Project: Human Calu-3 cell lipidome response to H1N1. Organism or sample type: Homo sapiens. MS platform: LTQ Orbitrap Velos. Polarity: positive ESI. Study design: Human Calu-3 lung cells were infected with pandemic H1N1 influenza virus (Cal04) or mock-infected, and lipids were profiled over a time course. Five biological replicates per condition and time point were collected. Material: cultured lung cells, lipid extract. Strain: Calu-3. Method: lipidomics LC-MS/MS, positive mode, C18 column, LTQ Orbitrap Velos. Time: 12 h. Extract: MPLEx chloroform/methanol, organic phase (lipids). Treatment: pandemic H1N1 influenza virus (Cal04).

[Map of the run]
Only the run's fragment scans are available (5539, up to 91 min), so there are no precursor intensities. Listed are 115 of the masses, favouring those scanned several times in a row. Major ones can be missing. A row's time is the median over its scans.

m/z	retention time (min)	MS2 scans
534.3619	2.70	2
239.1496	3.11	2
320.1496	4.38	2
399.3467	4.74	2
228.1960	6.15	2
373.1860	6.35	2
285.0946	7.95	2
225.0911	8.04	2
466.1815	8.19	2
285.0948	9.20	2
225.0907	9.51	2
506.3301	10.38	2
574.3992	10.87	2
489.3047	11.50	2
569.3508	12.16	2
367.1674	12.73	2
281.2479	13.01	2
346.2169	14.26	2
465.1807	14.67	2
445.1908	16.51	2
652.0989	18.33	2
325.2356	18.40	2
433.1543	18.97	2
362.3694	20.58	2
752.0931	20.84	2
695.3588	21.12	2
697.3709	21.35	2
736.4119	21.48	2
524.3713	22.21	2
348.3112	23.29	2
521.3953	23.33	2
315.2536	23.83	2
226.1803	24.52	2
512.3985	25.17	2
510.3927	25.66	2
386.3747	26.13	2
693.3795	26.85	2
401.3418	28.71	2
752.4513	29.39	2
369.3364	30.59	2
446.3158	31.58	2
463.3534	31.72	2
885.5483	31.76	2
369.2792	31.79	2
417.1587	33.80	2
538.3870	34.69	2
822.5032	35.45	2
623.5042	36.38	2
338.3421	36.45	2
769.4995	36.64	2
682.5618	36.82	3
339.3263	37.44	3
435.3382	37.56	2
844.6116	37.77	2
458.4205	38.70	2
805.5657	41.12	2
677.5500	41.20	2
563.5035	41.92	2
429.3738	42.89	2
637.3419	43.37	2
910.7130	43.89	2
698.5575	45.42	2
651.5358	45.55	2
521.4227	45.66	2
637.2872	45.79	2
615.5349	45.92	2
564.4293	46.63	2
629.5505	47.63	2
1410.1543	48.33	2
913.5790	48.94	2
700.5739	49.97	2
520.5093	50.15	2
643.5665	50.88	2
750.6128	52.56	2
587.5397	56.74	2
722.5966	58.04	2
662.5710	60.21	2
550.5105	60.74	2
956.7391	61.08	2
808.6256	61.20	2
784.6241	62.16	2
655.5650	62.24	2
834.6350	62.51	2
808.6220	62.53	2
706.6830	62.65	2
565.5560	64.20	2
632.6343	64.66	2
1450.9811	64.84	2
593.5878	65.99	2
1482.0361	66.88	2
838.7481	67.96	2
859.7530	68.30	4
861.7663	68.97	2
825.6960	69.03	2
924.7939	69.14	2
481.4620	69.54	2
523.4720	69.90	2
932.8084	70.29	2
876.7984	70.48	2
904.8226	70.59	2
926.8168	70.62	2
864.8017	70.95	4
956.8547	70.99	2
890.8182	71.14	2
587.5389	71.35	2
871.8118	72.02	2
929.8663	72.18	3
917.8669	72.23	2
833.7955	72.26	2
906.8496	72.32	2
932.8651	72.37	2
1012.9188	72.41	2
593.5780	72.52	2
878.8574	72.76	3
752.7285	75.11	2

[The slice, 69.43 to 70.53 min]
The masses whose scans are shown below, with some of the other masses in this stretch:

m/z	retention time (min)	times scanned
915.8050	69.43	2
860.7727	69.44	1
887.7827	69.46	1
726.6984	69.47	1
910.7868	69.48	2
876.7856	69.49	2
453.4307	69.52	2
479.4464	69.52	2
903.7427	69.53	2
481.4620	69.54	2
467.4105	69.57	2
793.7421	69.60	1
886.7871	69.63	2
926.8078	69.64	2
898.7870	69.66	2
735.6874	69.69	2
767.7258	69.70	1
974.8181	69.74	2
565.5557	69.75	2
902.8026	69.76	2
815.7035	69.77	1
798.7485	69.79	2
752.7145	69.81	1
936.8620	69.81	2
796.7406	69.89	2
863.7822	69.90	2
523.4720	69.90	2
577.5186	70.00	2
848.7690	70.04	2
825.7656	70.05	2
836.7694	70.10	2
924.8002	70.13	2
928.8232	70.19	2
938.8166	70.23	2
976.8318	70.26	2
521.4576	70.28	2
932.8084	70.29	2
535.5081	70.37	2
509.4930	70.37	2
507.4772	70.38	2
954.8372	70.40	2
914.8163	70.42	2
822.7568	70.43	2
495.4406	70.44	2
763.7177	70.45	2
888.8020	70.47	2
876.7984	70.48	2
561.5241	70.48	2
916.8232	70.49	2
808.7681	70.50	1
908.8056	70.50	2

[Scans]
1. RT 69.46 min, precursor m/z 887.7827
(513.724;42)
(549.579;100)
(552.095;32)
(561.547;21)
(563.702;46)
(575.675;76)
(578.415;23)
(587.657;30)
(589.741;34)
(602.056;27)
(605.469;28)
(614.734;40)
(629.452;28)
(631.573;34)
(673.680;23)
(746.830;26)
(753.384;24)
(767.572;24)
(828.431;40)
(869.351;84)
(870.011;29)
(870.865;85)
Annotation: Tentative composition C55H103N2O6+. This ion alone may not settle the call.

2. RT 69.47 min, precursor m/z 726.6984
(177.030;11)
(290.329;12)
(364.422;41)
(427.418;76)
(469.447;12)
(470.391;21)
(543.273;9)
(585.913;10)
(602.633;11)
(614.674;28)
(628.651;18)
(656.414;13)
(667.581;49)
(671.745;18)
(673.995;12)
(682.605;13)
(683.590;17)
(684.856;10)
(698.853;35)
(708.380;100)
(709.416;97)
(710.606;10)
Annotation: Tentative composition C45H92NO5+. A better scan would help confirm this.

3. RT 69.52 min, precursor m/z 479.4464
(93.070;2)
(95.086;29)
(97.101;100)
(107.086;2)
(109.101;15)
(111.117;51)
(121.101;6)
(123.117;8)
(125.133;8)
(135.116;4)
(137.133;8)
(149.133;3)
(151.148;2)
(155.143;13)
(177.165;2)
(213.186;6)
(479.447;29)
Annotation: Tentative composition C31H59O3+. (p = 0.82).
Peak assignments: 479.447 = C31H59O3+ (precursor) | 213.186 = C13H25O2+ | 155.143 = C10H19O+ | 137.133 = C10H17+ | 125.133 = C9H17+ | 123.117 = C9H15+ | 121.101 = C9H13+ | 111.117 = C8H15+ | 109.101 = C8H13+ | 97.101 = C7H13+ | 95.086 = C7H11+

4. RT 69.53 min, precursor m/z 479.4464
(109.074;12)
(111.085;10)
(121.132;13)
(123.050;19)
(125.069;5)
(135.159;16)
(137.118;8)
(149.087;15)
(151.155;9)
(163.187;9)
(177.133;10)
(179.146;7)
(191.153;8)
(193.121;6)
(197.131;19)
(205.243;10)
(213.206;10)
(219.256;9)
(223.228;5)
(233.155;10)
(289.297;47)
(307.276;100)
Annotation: Tentative composition C31H59O3+. A better scan would help confirm this. Some main peaks are unassigned, so the spectrum may be mixed.

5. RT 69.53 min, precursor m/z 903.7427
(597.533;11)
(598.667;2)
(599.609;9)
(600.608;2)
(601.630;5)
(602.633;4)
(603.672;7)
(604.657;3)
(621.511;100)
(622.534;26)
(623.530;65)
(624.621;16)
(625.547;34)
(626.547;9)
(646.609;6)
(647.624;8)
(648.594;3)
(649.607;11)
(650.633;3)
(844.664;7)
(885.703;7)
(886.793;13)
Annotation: Tentative composition C57H100NaO6+.
Peak assignments: 622.534 = C42H70O3+• | 621.511 = C38H69O6+ | 601.630 = C42H81O+ | 599.609 = C40H80NaO+

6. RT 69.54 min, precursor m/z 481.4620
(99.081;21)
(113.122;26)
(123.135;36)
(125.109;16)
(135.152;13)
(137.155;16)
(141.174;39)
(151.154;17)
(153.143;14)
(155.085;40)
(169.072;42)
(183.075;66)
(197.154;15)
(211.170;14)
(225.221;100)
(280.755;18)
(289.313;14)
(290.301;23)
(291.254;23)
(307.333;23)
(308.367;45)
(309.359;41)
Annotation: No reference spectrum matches. No formula scored well. Low-mass fragments fit 155.085 C12H11+, 99.081 C6H11O+.

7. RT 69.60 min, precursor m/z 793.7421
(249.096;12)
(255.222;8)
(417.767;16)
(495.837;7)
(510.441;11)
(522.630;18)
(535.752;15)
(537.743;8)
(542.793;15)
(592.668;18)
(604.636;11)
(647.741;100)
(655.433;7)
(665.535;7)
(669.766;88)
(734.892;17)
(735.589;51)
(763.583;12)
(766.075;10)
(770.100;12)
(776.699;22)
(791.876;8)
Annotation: Tentative composition C49H97N2O5+. This ion alone may not settle the call.

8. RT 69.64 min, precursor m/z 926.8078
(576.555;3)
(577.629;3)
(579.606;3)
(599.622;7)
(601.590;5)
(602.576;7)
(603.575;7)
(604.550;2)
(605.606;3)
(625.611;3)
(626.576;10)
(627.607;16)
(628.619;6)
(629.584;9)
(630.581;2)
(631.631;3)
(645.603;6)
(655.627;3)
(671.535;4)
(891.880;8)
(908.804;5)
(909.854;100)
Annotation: Tentative composition C59H106NO6+. The selected precursor is its M+2 isotope peak.

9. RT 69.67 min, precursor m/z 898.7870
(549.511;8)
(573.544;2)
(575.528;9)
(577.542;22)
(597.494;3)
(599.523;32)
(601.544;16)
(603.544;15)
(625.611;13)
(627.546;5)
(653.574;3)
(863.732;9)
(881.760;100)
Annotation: Ion formula C57H104NO6+; adduct and structure open. (p = 0.95). Class: Glycerolipids.
Peak assignments: 881.760 = C57H101O6+ (NH3 lost) | 625.611 = C40H81O4+ | 599.523 = C36H71O6+

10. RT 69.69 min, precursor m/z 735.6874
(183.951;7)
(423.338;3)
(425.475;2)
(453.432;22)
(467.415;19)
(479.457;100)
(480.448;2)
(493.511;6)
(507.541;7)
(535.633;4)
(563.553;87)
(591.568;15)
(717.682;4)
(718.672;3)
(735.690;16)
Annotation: Tentative composition C47H91O5+. This ion alone may not settle the call. Some main peaks are unassigned, so the spectrum may be mixed.

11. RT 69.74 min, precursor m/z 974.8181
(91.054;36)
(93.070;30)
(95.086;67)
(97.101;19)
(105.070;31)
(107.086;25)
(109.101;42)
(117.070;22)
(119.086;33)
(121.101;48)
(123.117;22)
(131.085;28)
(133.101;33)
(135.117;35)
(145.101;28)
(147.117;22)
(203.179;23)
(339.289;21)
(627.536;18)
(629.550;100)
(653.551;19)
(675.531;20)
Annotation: Lipid: TG 60:9 (C63H104O6, [M+NH4]+).
Peak assignments: 653.551 = C43H73O4+ | 629.550 = C41H73O4+ | 627.536 = C41H71O4+ | 339.289 = C21H39O3+ | 203.179 = C15H23+ | 147.117 = C11H15+ | 145.101 = C11H13+ | 135.117 = C10H15+ | 133.101 = C10H13+ | 131.085 = C10H11+ | 123.117 = C9H15+ | 121.101 = C9H13+ | 119.086 = C9H11+ | 117.070 = C9H9+ | 109.101 = C8H13+ | 107.086 = C8H11+ | 105.070 = C8H9+ | 97.101 = C7H13+ | 95.086 = C7H11+ | 93.070 = C7H9+ | 91.054 = C7H7+

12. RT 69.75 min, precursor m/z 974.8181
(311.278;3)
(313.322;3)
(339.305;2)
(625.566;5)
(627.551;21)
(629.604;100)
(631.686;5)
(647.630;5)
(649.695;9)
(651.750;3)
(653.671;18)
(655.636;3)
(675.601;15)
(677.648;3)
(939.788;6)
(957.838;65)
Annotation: Ion C63H108NO6+, likely [M+NH4]+ of C63H104O6; structure open. (p = 0.79).
Peak assignments: 629.604 = C46H77+ | 627.551 = C45H71O+

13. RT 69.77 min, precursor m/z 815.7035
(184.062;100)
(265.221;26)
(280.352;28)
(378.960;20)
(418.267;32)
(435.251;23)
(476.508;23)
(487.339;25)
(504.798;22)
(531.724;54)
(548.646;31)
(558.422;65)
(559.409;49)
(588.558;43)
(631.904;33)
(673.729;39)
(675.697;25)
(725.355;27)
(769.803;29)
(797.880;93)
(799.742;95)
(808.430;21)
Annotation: Tentative composition C47H96N2O6P+. A better scan would help confirm this.

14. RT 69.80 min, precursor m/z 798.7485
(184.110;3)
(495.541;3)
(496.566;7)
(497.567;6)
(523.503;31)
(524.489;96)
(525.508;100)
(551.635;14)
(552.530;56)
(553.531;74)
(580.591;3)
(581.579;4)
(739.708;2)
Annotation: Tentative composition C49H98NO6+. The selected precursor is its M+2 isotope peak.

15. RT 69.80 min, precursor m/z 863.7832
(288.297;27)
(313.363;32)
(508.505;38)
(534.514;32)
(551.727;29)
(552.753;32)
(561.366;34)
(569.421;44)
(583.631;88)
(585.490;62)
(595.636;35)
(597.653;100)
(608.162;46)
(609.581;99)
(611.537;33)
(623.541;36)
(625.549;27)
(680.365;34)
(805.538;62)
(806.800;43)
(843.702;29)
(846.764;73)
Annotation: Tentative composition C53H103N2O6+. This ion alone may not settle the call.

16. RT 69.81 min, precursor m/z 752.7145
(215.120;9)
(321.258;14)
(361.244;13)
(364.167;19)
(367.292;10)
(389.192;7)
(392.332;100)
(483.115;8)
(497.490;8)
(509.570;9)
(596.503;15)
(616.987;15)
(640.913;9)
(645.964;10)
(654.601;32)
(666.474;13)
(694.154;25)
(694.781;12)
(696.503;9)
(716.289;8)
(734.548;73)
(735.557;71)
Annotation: Tentative composition C47H94NO5+.

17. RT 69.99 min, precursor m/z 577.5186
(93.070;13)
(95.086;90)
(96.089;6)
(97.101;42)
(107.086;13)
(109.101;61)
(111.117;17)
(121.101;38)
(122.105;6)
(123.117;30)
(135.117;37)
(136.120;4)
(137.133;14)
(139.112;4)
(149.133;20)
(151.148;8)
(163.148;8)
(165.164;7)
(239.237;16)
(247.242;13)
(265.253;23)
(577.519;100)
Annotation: Ion formula C37H69O4+; adduct and structure open. (p = 1.00). Class: Glycerolipids.
Peak assignments: 577.519 = C37H69O4+ (precursor) | 265.253 = C18H33O+ | 247.242 = C18H31+ | 239.237 = C16H31O+ | 165.164 = C12H21+ | 163.148 = C12H19+ | 151.148 = C11H19+ | 149.133 = C11H17+ | 139.112 = C9H15O+ | 137.133 = C10H17+ | 135.117 = C10H15+ | 123.117 = C9H15+ | 121.101 = C9H13+ | 111.117 = C8H15+ | 109.101 = C8H13+ | 107.086 = C8H11+ | 97.101 = C7H13+ | 95.086 = C7H11+ | 93.070 = C7H9+

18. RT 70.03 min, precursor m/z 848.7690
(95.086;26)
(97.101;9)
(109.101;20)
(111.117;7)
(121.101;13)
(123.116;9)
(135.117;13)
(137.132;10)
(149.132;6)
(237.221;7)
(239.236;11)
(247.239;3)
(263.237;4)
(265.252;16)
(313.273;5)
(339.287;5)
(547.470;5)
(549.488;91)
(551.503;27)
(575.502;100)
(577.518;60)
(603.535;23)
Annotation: Level 3: TG 50:2 | C53H98O6 | [M+NH4]+.
Peak assignments: 603.535 = C39H71O4+ | 577.518 = C37H69O4+ | 575.502 = C37H67O4+ | 551.503 = C35H67O4+ | 549.488 = C35H65O4+ | 547.470 = C35H63O4+ | 313.273 = C19H37O3+ | 265.252 = C18H33O+ | 263.237 = C18H31O+ | 239.236 = C16H31O+ | 237.221 = C16H29O+ | 149.132 = C11H17+ | 137.132 = C10H17+ | 135.117 = C10H15+ | 123.116 = C9H15+ | 121.101 = C9H13+ | 111.117 = C8H15+ | 109.101 = C8H13+ | 97.101 = C7H13+ | 95.086 = C7H11+

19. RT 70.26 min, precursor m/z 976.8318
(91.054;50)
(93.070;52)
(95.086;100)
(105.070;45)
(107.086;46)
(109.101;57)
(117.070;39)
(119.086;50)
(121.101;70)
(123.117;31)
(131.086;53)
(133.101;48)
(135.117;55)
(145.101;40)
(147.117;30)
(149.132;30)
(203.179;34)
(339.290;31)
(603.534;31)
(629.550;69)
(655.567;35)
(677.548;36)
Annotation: [M+NH4]+ of TG 60:8, C63H106O6 (rule-based lipid annotation).
Peak assignments: 677.548 = C45H73O4+ | 655.567 = C43H75O4+ | 629.550 = C41H73O4+ | 603.534 = C39H71O4+ | 339.290 = C21H39O3+ | 203.179 = C15H23+ | 149.132 = C11H17+ | 147.117 = C11H15+ | 145.101 = C11H13+ | 135.117 = C10H15+ | 133.101 = C10H13+ | 131.086 = C10H11+ | 123.117 = C9H15+ | 121.101 = C9H13+ | 119.086 = C9H11+ | 117.070 = C9H9+ | 109.101 = C8H13+ | 107.086 = C8H11+ | 105.070 = C8H9+ | 95.086 = C7H11+ | 93.070 = C7H9+ | 91.054 = C7H7+

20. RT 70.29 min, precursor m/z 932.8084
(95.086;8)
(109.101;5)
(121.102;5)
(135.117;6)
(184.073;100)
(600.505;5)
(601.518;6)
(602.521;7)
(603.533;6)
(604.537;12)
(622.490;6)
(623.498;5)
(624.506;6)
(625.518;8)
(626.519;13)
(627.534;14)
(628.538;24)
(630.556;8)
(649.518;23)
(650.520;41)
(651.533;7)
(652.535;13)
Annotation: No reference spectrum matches. No formula scored well. Low-mass fragments fit 135.117 C10H15+, 95.086 C7H11+.

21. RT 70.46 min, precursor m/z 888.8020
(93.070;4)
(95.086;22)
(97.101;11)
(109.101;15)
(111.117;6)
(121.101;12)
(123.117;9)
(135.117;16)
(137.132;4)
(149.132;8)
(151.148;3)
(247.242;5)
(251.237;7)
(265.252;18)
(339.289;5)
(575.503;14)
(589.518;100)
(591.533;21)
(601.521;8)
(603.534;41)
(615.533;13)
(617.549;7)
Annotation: Lipid: TG 53:3 (C56H102O6, [M+NH4]+).
Peak assignments: 617.549 = C40H73O4+ | 615.533 = C40H71O4+ | 603.534 = C39H71O4+ | 601.521 = C39H69O4+ | 591.533 = C38H71O4+ | 589.518 = C38H69O4+ | 575.503 = C37H67O4+ | 339.289 = C21H39O3+ | 265.252 = C18H33O+ | 251.237 = C17H31O+ | 247.242 = C18H31+ | 149.132 = C11H17+ | 137.132 = C10H17+ | 135.117 = C10H15+ | 123.117 = C9H15+ | 121.101 = C9H13+ | 111.117 = C8H15+ | 109.101 = C8H13+ | 97.101 = C7H13+ | 95.086 = C7H11+

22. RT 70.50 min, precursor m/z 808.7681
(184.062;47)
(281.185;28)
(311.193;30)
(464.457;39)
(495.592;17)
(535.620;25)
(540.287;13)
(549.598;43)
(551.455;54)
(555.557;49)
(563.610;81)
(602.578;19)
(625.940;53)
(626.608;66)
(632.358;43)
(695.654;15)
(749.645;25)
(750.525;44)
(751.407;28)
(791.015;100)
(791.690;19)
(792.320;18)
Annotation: Tentative composition C51H100NO5+. The selected precursor is its M+2 isotope peak.

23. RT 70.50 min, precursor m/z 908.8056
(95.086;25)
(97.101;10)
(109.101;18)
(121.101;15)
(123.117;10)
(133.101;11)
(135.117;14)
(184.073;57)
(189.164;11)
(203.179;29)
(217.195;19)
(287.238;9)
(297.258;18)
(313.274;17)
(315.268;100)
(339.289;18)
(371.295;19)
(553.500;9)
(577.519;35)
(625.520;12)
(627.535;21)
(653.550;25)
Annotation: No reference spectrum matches. No formula scored well. Low-mass fragments fit 135.117 C10H15+, 133.101 C10H13+, 123.117 C9H15+, 121.101 C9H13+, 109.101 C8H13+, 97.101 C7H13+, 95.086 C7H11+.

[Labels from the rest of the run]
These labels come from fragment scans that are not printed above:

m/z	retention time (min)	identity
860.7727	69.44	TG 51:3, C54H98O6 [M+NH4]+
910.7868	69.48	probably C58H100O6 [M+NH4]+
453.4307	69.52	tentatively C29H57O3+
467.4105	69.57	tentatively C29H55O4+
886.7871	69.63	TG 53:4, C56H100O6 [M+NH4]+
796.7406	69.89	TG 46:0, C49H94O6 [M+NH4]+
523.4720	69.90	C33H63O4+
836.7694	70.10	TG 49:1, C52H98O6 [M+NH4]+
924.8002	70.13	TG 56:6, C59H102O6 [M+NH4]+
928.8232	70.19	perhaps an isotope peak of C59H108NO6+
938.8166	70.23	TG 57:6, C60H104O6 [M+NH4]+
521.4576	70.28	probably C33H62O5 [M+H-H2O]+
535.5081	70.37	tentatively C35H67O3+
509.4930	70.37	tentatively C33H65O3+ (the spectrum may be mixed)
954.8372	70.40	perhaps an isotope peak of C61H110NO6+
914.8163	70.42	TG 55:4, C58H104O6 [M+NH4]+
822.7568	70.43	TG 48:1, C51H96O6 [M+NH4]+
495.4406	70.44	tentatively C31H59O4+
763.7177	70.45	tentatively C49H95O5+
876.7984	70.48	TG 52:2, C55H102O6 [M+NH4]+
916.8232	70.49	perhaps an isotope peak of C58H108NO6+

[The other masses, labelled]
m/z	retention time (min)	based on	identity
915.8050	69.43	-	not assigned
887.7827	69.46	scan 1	tentatively C55H103N2O6+
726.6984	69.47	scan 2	tentatively C45H92NO5+
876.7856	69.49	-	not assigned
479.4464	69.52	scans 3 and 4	tentatively C31H59O3+
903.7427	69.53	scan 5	tentatively C57H100NaO6+
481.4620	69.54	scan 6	not assigned
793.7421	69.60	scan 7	tentatively C49H97N2O5+
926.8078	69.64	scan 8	perhaps an isotope peak of C59H106NO6+
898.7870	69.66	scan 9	C57H104NO6+
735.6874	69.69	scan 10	tentatively C47H91O5+ (the spectrum may be mixed)
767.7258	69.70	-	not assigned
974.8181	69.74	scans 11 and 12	TG 60:9, C63H104O6 [M+NH4]+
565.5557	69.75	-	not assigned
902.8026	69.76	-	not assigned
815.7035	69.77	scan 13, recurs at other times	tentatively C47H96N2O6P+ (perhaps background, or a peak's tail)
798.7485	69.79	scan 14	perhaps an isotope peak of C49H98NO6+
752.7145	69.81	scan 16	tentatively C47H94NO5+
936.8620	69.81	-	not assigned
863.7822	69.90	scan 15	tentatively C53H103N2O6+
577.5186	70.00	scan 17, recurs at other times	C37H69O4+ (perhaps background, or a peak's tail)
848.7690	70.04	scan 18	TG 50:2, C53H98O6 [M+NH4]+
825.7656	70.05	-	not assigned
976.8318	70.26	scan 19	TG 60:8, C63H106O6 [M+NH4]+
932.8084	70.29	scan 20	not assigned
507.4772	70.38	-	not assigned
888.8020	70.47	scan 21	TG 53:3, C56H102O6 [M+NH4]+
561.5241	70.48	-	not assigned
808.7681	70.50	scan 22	perhaps an isotope peak of C51H100NO5+
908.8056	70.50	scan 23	not assigned